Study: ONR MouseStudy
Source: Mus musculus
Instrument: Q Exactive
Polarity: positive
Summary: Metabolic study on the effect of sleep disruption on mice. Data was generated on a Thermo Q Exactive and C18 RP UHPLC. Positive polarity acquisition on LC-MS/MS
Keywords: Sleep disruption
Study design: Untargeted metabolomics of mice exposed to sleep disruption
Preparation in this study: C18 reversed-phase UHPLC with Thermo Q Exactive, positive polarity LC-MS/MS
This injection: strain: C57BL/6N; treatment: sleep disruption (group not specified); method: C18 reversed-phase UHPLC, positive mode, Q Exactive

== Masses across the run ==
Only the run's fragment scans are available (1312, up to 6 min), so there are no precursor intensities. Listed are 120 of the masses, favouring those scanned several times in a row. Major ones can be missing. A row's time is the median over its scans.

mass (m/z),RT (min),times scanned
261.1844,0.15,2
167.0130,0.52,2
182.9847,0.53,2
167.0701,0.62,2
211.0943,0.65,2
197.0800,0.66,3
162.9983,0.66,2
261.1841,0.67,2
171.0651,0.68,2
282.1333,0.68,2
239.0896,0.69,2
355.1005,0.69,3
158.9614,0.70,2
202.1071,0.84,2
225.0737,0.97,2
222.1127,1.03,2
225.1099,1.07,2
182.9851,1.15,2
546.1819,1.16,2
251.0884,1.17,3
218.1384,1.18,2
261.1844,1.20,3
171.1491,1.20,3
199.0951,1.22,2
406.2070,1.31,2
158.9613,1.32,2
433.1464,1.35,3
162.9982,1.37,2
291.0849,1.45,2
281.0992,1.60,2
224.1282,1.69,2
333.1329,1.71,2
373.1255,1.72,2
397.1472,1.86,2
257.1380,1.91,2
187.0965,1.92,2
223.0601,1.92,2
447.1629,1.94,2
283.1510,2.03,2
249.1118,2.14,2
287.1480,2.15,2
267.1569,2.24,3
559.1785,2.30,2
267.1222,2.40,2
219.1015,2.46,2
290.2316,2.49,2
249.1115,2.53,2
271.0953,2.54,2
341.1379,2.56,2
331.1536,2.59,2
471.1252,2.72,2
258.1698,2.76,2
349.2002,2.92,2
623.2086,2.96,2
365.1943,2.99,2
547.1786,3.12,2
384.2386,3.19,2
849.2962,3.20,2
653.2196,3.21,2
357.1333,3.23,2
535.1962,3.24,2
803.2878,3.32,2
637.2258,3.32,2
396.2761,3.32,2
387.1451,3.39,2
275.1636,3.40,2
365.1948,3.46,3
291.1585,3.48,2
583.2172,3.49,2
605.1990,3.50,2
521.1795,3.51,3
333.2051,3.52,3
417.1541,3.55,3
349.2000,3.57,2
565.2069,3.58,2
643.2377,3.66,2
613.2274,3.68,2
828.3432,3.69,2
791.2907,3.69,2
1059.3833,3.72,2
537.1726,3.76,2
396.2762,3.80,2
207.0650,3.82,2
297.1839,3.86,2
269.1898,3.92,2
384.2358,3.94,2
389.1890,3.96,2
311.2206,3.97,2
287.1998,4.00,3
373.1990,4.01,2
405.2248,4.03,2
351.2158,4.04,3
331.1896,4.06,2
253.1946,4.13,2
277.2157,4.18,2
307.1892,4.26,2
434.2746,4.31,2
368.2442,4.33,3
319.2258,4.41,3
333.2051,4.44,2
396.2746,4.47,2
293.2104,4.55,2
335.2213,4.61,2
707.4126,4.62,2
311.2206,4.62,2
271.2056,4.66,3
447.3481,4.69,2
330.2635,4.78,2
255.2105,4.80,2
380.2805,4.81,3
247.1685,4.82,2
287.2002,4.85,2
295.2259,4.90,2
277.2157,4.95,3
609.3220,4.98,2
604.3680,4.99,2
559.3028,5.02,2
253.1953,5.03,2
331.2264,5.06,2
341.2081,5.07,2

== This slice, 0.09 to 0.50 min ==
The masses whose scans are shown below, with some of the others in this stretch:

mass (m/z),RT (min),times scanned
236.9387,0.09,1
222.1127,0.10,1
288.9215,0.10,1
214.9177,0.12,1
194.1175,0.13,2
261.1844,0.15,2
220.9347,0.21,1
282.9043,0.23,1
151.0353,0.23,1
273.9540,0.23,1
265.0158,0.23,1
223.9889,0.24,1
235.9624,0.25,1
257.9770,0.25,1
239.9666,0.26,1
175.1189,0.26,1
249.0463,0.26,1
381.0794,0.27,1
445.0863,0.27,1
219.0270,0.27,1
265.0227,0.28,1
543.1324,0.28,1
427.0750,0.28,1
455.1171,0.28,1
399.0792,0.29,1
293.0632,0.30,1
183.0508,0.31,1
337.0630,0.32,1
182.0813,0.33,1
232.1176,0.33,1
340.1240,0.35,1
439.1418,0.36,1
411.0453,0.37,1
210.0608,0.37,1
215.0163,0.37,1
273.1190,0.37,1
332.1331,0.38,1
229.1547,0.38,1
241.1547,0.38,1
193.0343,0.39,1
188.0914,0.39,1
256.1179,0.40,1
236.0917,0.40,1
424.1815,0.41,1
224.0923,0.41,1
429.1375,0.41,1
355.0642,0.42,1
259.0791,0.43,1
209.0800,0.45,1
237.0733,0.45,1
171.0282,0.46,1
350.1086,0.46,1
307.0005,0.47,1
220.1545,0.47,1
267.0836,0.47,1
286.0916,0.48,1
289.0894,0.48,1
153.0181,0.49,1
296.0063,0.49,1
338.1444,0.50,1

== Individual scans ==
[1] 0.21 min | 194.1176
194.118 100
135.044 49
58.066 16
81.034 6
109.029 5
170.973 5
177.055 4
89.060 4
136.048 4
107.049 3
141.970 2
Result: The ion is C11H16NO2+.
Peak assignments: 194.118 = C11H16NO2+ precursor; 135.044 = C8H7O2+ (loss of C3H9N); 109.029 = C6H5O2+ (loss of C5H11N); 107.049 = C7H7O+ (loss of C4H9NO); 81.034 = C5H5O+ (loss of C6H11NO); 58.066 = C3H8N+ (loss of C8H8O2)

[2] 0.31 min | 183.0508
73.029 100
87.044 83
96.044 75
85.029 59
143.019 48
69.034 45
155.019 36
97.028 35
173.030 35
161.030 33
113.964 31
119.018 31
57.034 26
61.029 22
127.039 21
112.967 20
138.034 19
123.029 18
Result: Tentatively 1-methyluric acid, Cn1c(=O)[nH]c2[nH]c(=O)[nH]c2c1=O or a related isomer (C6H6N4O3, [M+H]+). A better scan would help confirm this.
Ranked candidates for C6H6N4O3 [M+H]+: 1-methyluric acid, Cn1c(=O)[nH]c2[nH]c(=O)[nH]c2c1=O 0.30; 3-methyl-4,9-dihydropurine-2,6,8-trione, CN1C(=O)NC(=O)C2=NC(=O)NC21 0.08; CN1C(=O)NC(=N)C(=NC=O)C1=O 0.03; not listed 0.59
Peak assignments: 96.044 = C5H6NO+ (loss of CHN3O2); 87.044 = C4H7O2+ (loss of C2N4O); 85.029 = C4H5O2+ (loss of C2H2N4O); 73.029 = C3H5O2+ (loss of C3H2N4O); 69.034 = C4H5O+ (loss of C2H2N4O2); 61.029 = C2H5O2+ (loss of C4H2N4O); 57.034 = C3H5O+ (loss of C3H2N4O2)

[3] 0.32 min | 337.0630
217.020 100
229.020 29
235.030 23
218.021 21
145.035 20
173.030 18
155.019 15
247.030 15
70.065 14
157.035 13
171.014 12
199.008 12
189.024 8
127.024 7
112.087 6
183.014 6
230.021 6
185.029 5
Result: Formula candidates: C12H14N2NaO8+ 0.11. Fragments with one fitting formula: 70.065 C4H8N+.

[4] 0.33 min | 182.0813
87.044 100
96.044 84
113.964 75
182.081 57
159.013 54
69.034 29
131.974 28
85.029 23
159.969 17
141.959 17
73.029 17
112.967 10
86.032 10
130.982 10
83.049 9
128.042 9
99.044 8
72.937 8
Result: Ion formula probably C9H12NO3+.
Peak assignments: 182.081 = C9H12NO3+ precursor; 99.044 = C5H7O2+ (loss of C4H5NO); 96.044 = C5H6NO+ (loss of C4H6O2); 87.044 = C4H7O2+ (loss of C5H5NO); 85.029 = C4H5O2+ (loss of C5H7NO); 83.049 = C5H7O+ (loss of C4H5NO2); 73.029 = C3H5O2+ (loss of C6H7NO); 69.034 = C4H5O+ (loss of C5H7NO2)

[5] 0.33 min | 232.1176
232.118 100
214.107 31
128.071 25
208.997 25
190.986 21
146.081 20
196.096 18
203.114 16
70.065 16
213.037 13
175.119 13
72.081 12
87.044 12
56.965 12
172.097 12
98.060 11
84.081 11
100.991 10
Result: Ion formula probably C10H18NO5+.
Peak assignments: 232.118 = C10H18NO5+ precursor; 214.107 = C10H16NO4+ (loss of H2O); 196.096 = C10H14NO3+ (loss of 2 H2O); 172.097 = C8H14NO3+ (loss of C2H4O2); 146.081 = C6H12NO3+ (loss of C4H6O2); 128.071 = C6H10NO2+ (loss of C4H8O3); 98.060 = C5H8NO+ (loss of C5H10O4); 87.044 = C4H7O2+ (loss of C6H11NO3); 84.081 = C5H10N+ (loss of C5H8O5); 72.081 = C4H10N+ (loss of C6H8O5); 70.065 = C4H8N+ (loss of C6H10O5)

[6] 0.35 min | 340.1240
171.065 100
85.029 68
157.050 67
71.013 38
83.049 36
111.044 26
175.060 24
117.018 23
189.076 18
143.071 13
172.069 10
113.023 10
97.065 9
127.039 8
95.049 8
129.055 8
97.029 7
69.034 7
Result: Likely formula C12H18O10 ([M+NH4]+, ion C12H22NO10+).
Ranked candidates for C12H18O10 [M+NH4]+: Lepidimoic acid, CC1OC(O)C(OC2OC(C(=O)O)=CC(O)C2O)C(O)C1O 0.17; CC(O)C(O)C(O)C(C=O)OC1OC(C(=O)O)=CC(O)C1O 0.03; not listed 0.80
Peak assignments: 189.076 = C8H13O5+ (loss of C4H9NO5); 175.060 = C7H11O5+ (loss of C5H11NO5); 171.065 = C8H11O4+ (loss of C4H11NO6); 157.050 = C7H9O4+ (loss of C5H13NO6); 143.071 = C7H11O3+ (loss of C5H11NO7); 129.055 = C6H9O3+; 127.039 = C6H7O3+; 117.018 = C4H5O4+; 113.023 = C5H5O3+; 111.044 = C6H7O2+; 97.065 = C6H9O+; 97.029 = C5H5O2+; 95.049 = C6H7O+; 85.029 = C4H5O2+; 83.049 = C5H7O+; 71.013 = C3H3O2+; 69.034 = C4H5O+

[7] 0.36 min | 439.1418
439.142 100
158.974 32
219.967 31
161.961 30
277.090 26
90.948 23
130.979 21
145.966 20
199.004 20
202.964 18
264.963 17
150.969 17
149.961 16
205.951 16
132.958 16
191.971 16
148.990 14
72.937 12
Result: Formula candidates: C21H27O8S+ 0.20. Neutral losses: C6H10O5 to 277.090.

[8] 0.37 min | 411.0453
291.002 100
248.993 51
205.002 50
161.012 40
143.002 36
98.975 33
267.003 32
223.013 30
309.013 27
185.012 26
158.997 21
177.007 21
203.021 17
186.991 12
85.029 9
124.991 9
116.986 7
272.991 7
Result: Formula candidates: C11H17N4O9P2+ 0.10. Neutral losses: C6H10O5 to 248.993. Fragments with one fitting formula: 85.029 C4H5O2+.

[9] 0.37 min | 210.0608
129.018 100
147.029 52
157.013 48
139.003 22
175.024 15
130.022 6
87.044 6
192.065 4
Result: Level 2: Citric acid | C6H8O7 | [M+NH4]+ | O=C(O)CC(O)(CC(=O)O)C(=O)O. (Carboxylic acids and derivatives).
Peak assignments: 175.024 = C6H7O6+ (loss of H2O + NH3); 157.013 = C6H5O5+ (loss of 2 H2O + NH3); 147.029 = C5H7O5+ (loss of CH5NO2); 129.018 = C5H5O4+

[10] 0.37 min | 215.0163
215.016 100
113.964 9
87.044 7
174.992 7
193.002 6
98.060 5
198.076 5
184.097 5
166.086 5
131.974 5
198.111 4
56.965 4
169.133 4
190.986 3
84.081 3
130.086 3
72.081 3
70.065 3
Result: Comes out with scan 9, and together they fit one molecule, C6H8O7, as [M+NH4]+ there and [M+Na]+ here. From this scan alone: Fragments with one fitting formula: 87.044 C4H7O2+.

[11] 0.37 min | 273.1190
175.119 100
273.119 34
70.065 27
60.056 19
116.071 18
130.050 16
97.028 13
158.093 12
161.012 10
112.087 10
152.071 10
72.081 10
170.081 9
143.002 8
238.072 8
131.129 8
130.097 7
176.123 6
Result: Ion formula probably C10H17N4O5+. Likely class: Carboxylic acids and derivatives.
Peak assignments: 273.119 = C10H17N4O5+ precursor; 175.119 = C6H15N4O2+ (loss of C4H2O3); 170.081 = C8H12NO3+ (loss of C2H5N3O2); 158.093 = C6H12N3O2+ (loss of C4H5NO3); 152.071 = C8H10NO2+ (loss of C2H7N3O3); 130.097 = C5H12N3O+ (loss of C5H5NO4); 130.050 = C5H8NO3+ (loss of C5H9N3O2); 116.071 = C5H10NO2+ (loss of C5H7N3O3); 112.087 = C5H10N3+ (loss of C5H7NO5); 97.028 = C5H5O2+ (loss of C5H12N4O3); 72.081 = C4H10N+; 70.065 = C4H8N+

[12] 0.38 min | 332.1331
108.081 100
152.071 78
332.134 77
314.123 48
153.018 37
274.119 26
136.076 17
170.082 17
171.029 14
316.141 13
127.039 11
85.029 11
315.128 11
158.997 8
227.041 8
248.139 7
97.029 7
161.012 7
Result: Tentatively Pyridoxine + O-Hex, Cc1ncc(COC2OC(CO)C(O)C(O)C2O)c(CO)c1O or a related isomer (C14H21NO8, [M+H]+). Likely class: Pyridines and derivatives.
Ranked candidates for C14H21NO8 [M+H]+: Pyridoxine + O-Hex, Cc1ncc(COC2OC(CO)C(O)C(O)C2O)c(CO)c1O 0.23; Cc1ncc(COCC2OC(O)C(O)C(O)C2O)c(CO)c1O 0.06; Cc1ncc(COC2(CO)OC(CO)C(O)C2O)c(CO)c1O 0.04; not listed 0.67
Peak assignments: 332.134 = C14H22NO8+ precursor; 314.123 = C14H20NO7+ (loss of H2O); 171.029 = C7H7O5+ (loss of C7H15NO3); 170.082 = C8H12NO3+ (loss of C6H10O5); 153.018 = C7H5O4+ (loss of C7H17NO4); 152.071 = C8H10NO2+ (loss of C6H12O6); 136.076 = C8H10NO+ (loss of C6H12O7); 127.039 = C6H7O3+; 108.081 = C7H10N+; 97.029 = C5H5O2+; 85.029 = C4H5O2+

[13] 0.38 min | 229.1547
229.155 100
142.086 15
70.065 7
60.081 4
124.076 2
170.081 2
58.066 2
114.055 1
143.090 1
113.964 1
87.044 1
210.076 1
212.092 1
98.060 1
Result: [M]+ of C11H21N2O3; best candidate, uncertain: Tmap, CC(C(=O)N1CCCC1C(=O)[O-])[N+](C)(C)C. Likely class: Carboxylic acids and derivatives.
Ranked candidates for C11H20N2O3 [M]+: Tmap, CC(C(=O)N1CCCC1C(=O)[O-])[N+](C)(C)C 0.70; not listed 0.30
Peak assignments: 229.155 = C11H21N2O3+ precursor; 170.081 = C8H12NO3+ (loss of C3H9N); 142.086 = C7H12NO2+ (loss of C4H9NO); 124.076 = C7H10NO+ (loss of C4H11NO2); 114.055 = C5H8NO2+ (loss of C6H13NO); 98.060 = C5H8NO+ (loss of C6H13NO2); 87.044 = C4H7O2+ (loss of C7H14N2O); 70.065 = C4H8N+ (loss of C7H13NO3); 60.081 = C3H10N+ (loss of C8H11NO3); 58.066 = C3H8N+ (loss of C8H13NO3)

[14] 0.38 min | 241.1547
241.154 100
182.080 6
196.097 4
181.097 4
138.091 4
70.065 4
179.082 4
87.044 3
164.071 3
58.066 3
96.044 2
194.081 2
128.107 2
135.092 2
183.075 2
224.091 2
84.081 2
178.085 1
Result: The ion is C12H21N2O3+.
Ranked candidates for C12H21N2O3 [M]+: N,N-dimethyl-prolyl-proline, C[N+]1(C)CCCC1C(=O)N1CCCC1C(=O)O 0.14; not listed 0.86
Peak assignments: 241.154 = C12H21N2O3+ precursor; 196.097 = C10H14NO3+ (loss of C2H7N); 182.080 = C9H12NO3+ (loss of C3H9N); 181.097 = C9H13N2O2+ (loss of C3H8O); 179.082 = C9H11N2O2+; 178.085 = C10H12NO2+; 164.071 = C9H10NO2+; 138.091 = C8H12NO+ (loss of C4H9NO2); 135.092 = C8H11N2+ (loss of C4H10O3); 128.107 = C7H14NO+ (loss of C5H7NO2); 96.044 = C5H6NO+ (loss of C7H15NO2); 87.044 = C4H7O2+ (loss of C8H14N2O); 84.081 = C5H10N+ (loss of C7H11NO3); 70.065 = C4H8N+ (loss of C8H13NO3); 58.066 = C3H8N+ (loss of C9H13NO3)

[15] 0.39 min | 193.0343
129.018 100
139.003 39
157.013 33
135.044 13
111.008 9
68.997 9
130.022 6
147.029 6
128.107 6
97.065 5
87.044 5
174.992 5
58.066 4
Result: Appears at about the same time as scan 9, and the two masses fit one molecule, C6H8O7, as [M+NH4]+ there and [M+H]+ here. [M+H]+ of C6H8O7. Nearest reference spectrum Citric acid, O=C(O)CC(O)(CC(=O)O)C(=O)O; the fit is partial, so an isomer is as likely. Belongs to Organic acids and derivatives > Carboxylic acids and derivatives.
Peak assignments: 157.013 = C6H5O5+ (loss of 2 H2O); 147.029 = C5H7O5+ (loss of CH2O2); 129.018 = C5H5O4+ (loss of CH2O2 + H2O); 111.008 = C5H3O3+; 68.997 = C3HO2+ (loss of C3H8O5)

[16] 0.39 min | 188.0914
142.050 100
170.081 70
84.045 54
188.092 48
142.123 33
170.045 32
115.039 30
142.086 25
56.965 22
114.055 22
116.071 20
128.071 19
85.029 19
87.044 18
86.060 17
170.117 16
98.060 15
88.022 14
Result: Likely formula C8H13NO4 ([M+H]+, ion C8H14NO4+).
Peak assignments: 188.092 = C8H14NO4+ precursor; 170.081 = C8H12NO3+ (loss of H2O); 142.086 = C7H12NO2+ (loss of CH2O2); 142.050 = C6H8NO3+ (loss of C2H6O); 128.071 = C6H10NO2+ (loss of C2H4O2); 116.071 = C5H10NO2+ (loss of C3H4O2); 115.039 = C5H7O3+ (loss of C3H7NO); 114.055 = C5H8NO2+ (loss of C3H6O2); 98.060 = C5H8NO+ (loss of C3H6O3); 87.044 = C4H7O2+ (loss of C4H7NO2); 86.060 = C4H8NO+ (loss of C4H6O3); 85.029 = C4H5O2+ (loss of C4H9NO2); 84.045 = C4H6NO+ (loss of C4H8O3)

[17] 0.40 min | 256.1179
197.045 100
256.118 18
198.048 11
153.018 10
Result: Ion formula probably C12H18NO5+.
Peak assignments: 256.118 = C12H18NO5+ precursor; 197.045 = C9H9O5+ (loss of C3H9N); 153.018 = C7H5O4+ (loss of C5H13NO)

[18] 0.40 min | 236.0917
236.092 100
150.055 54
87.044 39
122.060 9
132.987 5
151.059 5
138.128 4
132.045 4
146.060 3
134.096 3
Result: The ion is C12H14NO4+.
Peak assignments: 236.092 = C12H14NO4+ precursor; 150.055 = C8H8NO2+ (loss of C4H6O2); 146.060 = C9H8NO+ (loss of C3H6O3); 134.096 = C9H12N+ (loss of C3H2O4); 132.045 = C8H6NO+ (loss of C4H8O3); 122.060 = C7H8NO+ (loss of C5H6O3); 87.044 = C4H7O2+ (loss of C8H7NO2)

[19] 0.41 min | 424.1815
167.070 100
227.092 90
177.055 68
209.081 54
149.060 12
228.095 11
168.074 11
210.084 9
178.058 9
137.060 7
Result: Likely formula C17H26O11 ([M+NH4]+, ion C17H30NO11+).
Ranked candidates for C17H26O11 [M+NH4]+: COc1cc(C(O)C(O)CO)cc(OC)c1OC1OC(CO)C(O)C(O)C1O 0.15; COc1cc(C(O)C(CO)OC2OC(CO)C(O)C(O)C2O)cc(OC)c1O 0.13; COc1cc(C(OC2OC(CO)C(O)C(O)C2O)C(O)CO)cc(OC)c1O 0.12; COc1cc(C(O)C(O)COC2OC(CO)C(O)C(O)C2O)cc(OC)c1O 0.03; not listed 0.57
Peak assignments: 227.092 = C11H15O5+ (loss of C6H15NO6); 209.081 = C11H13O4+; 177.055 = C10H9O3+; 167.070 = C9H11O3+; 149.060 = C9H9O2+; 137.060 = C8H9O2+

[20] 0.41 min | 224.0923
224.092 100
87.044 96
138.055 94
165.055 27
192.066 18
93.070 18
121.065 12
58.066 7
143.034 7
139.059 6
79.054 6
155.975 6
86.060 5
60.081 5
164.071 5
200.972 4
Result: Likely formula C11H13NO4 ([M+H]+, ion C11H14NO4+).
Peak assignments: 224.092 = C11H14NO4+ precursor; 192.066 = C10H10NO3+ (loss of CH4O); 165.055 = C9H9O3+ (loss of C2H5NO); 164.071 = C9H10NO2+ (loss of C2H4O2); 143.034 = C6H7O4+ (loss of C5H7N); 138.055 = C7H8NO2+ (loss of C4H6O2); 121.065 = C8H9O+ (loss of C3H5NO3); 93.070 = C7H9+ (loss of C4H5NO4); 87.044 = C4H7O2+ (loss of C7H7NO2); 86.060 = C4H8NO+ (loss of C7H6O3); 79.054 = C6H7+ (loss of C5H7NO4); 60.081 = C3H10N+ (loss of C8H4O4); 58.066 = C3H8N+ (loss of C8H6O4)

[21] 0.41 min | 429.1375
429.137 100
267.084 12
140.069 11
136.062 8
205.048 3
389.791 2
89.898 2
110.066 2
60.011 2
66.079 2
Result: Appears at about the same time as scan 19, and the two masses fit one molecule, C17H26O11, as [M+NH4]+ there and [M+Na]+ here. The ion is then C17H26NaO11+.

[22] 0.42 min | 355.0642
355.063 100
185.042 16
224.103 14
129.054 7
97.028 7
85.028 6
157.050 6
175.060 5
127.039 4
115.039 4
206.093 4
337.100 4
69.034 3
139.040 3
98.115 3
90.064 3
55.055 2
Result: Likely formula C13H16O10 ([M+Na]+, ion C13H16NaO10+). Another ion of the same compound would help confirm this.
Peak assignments: 355.063 = C13H16NaO10+ precursor; 185.042 = C6H10NaO5+ (loss of C7H6O5); 175.060 = C7H11O5+ (loss of C6H5NaO5); 157.050 = C7H9O4+ (loss of C6H7NaO6); 139.040 = C7H7O3+; 129.054 = C6H9O3+; 127.039 = C6H7O3+; 115.039 = C5H7O3+; 97.028 = C5H5O2+; 85.028 = C4H5O2+; 69.034 = C4H5O+; 55.055 = C4H7+

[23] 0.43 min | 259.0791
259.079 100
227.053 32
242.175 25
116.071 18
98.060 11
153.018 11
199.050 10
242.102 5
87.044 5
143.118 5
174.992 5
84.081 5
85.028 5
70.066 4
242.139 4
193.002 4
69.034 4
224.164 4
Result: Neutral losses: CH4O to 227.053. Fragments with one fitting formula: 116.071 C5H10NO2+, 98.060 C5H8NO+, 87.044 C4H7O2+, 85.028 C4H5O2+, 84.081 C5H10N+, 70.066 C4H8N+, 69.034 C4H5O+. Possible markers: 84.081 (lysine or pipecolate immonium).

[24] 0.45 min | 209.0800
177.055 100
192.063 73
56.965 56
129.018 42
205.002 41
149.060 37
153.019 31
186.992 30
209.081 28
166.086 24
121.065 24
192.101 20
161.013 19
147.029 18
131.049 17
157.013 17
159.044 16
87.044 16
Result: The ion is C11H13O4+. Possibly formed in the source.

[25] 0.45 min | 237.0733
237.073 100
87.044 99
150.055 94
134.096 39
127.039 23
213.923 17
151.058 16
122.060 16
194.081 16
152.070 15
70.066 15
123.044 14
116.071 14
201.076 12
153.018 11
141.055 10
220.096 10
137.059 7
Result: Fragments with one fitting formula: 141.055 C7H9O3+, 123.044 C7H7O2+, 116.071 C5H10NO2+, 87.044 C4H7O2+, 70.066 C4H8N+.

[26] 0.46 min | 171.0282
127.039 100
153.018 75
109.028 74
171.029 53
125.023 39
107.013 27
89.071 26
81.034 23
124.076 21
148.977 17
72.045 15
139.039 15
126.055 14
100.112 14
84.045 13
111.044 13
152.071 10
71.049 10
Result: Likely formula C7H6O5 ([M+H]+, ion C7H7O5+).
Ranked candidates for C7H6O5 [M+H]+: Gallic acid, O=C(O)c1cc(O)c(O)c(O)c1 0.13; not listed 0.87
Peak assignments: 171.029 = C7H7O5+ precursor; 153.018 = C7H5O4+ (loss of H2O); 127.039 = C6H7O3+ (loss of CO2); 125.023 = C6H5O3+ (loss of CH2O2); 109.028 = C6H5O2+ (loss of CH2O3); 81.034 = C5H5O+ (loss of C2H2O4); 71.049 = C4H7O+ (loss of C3O4)

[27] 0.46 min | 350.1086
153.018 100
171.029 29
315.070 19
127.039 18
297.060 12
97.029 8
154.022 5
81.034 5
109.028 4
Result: Elutes with scan 22, and together they fit one molecule, C13H16O10, as [M+Na]+ there and [M+NH4]+ here. That would make the ion C13H20NO10+.
Ranked candidates for C13H16O10 [M+NH4]+: 6-O-galloyl-glucose, O=C(OCC1OC(O)C(O)C(O)C1O)c1cc(O)c(O)c(O)c1 0.17; 6-O-Galloylglucose, O=CC(O)C(O)C(O)C(O)COC(=O)c1cc(O)c(O)c(O)c1 0.04; not listed 0.79
Peak assignments: 315.070 = C13H15O9+ (loss of H2O + NH3); 297.060 = C13H13O8+ (loss of 2 H2O + NH3); 171.029 = C7H7O5+ (loss of C6H13NO5); 153.018 = C7H5O4+ (loss of C6H15NO6); 127.039 = C6H7O3+; 109.028 = C6H5O2+; 97.029 = C5H5O2+; 81.034 = C5H5O+

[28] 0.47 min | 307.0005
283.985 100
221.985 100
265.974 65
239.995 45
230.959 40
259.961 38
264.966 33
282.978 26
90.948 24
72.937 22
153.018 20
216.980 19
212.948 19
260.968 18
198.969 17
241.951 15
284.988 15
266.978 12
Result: Likely inorganic or metal-containing ion.

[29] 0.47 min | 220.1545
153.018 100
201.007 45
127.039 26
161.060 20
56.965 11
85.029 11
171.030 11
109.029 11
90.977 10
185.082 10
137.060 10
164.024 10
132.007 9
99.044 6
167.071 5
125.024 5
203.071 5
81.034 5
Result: Ion formula probably C10H22NO4+. A better scan would help confirm this. Some main peaks are unassigned, so the spectrum may be mixed.

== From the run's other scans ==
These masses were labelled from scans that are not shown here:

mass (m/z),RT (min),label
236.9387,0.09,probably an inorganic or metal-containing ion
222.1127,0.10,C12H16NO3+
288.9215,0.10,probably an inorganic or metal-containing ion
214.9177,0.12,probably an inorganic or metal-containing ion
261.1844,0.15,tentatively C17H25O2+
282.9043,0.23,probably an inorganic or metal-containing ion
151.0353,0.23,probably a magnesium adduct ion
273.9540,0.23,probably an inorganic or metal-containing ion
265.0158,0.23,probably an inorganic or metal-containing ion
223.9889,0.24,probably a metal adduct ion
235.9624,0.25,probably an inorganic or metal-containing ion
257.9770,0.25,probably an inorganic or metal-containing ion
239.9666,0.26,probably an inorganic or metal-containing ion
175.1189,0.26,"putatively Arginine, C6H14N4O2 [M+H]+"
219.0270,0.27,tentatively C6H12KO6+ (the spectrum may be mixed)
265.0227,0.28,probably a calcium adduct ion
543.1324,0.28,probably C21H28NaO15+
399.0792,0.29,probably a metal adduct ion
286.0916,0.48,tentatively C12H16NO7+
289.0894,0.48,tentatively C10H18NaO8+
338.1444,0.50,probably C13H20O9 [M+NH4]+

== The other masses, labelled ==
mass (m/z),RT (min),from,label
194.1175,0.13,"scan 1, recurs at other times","C11H16NO2+ (perhaps background, or a peak's tail)"
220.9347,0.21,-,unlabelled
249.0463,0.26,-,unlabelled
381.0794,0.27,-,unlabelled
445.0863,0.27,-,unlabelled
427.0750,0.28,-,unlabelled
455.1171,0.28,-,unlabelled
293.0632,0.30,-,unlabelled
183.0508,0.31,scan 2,"tentatively 1-methyluric acid or an isomer, C6H6N4O3 [M+H]+"
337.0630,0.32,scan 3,unlabelled
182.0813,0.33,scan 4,tentatively C9H12NO3+
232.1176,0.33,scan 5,tentatively C10H18NO5+
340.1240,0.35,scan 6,probably C12H18O10 [M+NH4]+
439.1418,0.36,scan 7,unlabelled
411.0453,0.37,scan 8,unlabelled
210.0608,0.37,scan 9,"putatively Citric acid, C6H8O7 [M+NH4]+"
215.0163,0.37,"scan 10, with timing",probably [M+Na]+ of the molecule that gives 210.0608 (putatively Citric acid)
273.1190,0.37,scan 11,tentatively C10H17N4O5+
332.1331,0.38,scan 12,"tentatively Pyridoxine + O-Hex or an isomer, C14H21NO8 [M+H]+"
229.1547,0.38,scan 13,"tentatively Tmap, C11H21N2O3 [M]+"
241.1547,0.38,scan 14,C12H21N2O3+
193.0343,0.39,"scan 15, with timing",probably [M+H]+ of the molecule that gives 210.0608 (putatively Citric acid)
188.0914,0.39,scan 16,probably C8H13NO4 [M+H]+
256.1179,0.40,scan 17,tentatively C12H18NO5+
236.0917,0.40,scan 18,C12H14NO4+
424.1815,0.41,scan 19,probably C17H26O11 [M+NH4]+
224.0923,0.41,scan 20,probably C11H13NO4 [M+H]+
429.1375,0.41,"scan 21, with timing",probably [M+Na]+ of the molecule that gives 424.1815 (C17H26O11)
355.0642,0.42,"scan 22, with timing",probably [M+Na]+ of the molecule that gives 350.1086 (C13H16O10)
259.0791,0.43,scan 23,unlabelled
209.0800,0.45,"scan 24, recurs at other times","probably C11H13O4+ (perhaps background, or a peak's tail)"
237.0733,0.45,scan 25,unlabelled
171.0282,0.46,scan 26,probably C7H6O5 [M+H]+
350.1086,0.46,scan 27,probably C13H16O10 [M+NH4]+
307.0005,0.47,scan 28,probably an inorganic or metal-containing ion
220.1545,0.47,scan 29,tentatively C10H22NO4+ (the spectrum may be mixed)
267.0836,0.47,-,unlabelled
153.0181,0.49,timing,probably [M+H-H2O]+ of the molecule that gives 171.0282 (C7H6O5)
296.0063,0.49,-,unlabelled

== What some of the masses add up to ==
- At 0.37 min, 3 masses probably come from one molecule, putatively Citric acid (C6H8O7): 210.0608 [M+NH4]+, 193.0343 [M+H]+ and 215.0163 [M+Na]+.
- At 0.41 min, 2 masses probably come from one molecule, C17H26O11: 424.1815 [M+NH4]+ and 429.1375 [M+Na]+.
- At 0.46 min, 2 masses probably come from one molecule, C7H6O5: 171.0282 [M+H]+ and 153.0181 [M+H-H2O]+.
- At 0.46 min, 2 masses probably come from one molecule, C13H16O10: 350.1086 [M+NH4]+ and 355.0642 [M+Na]+.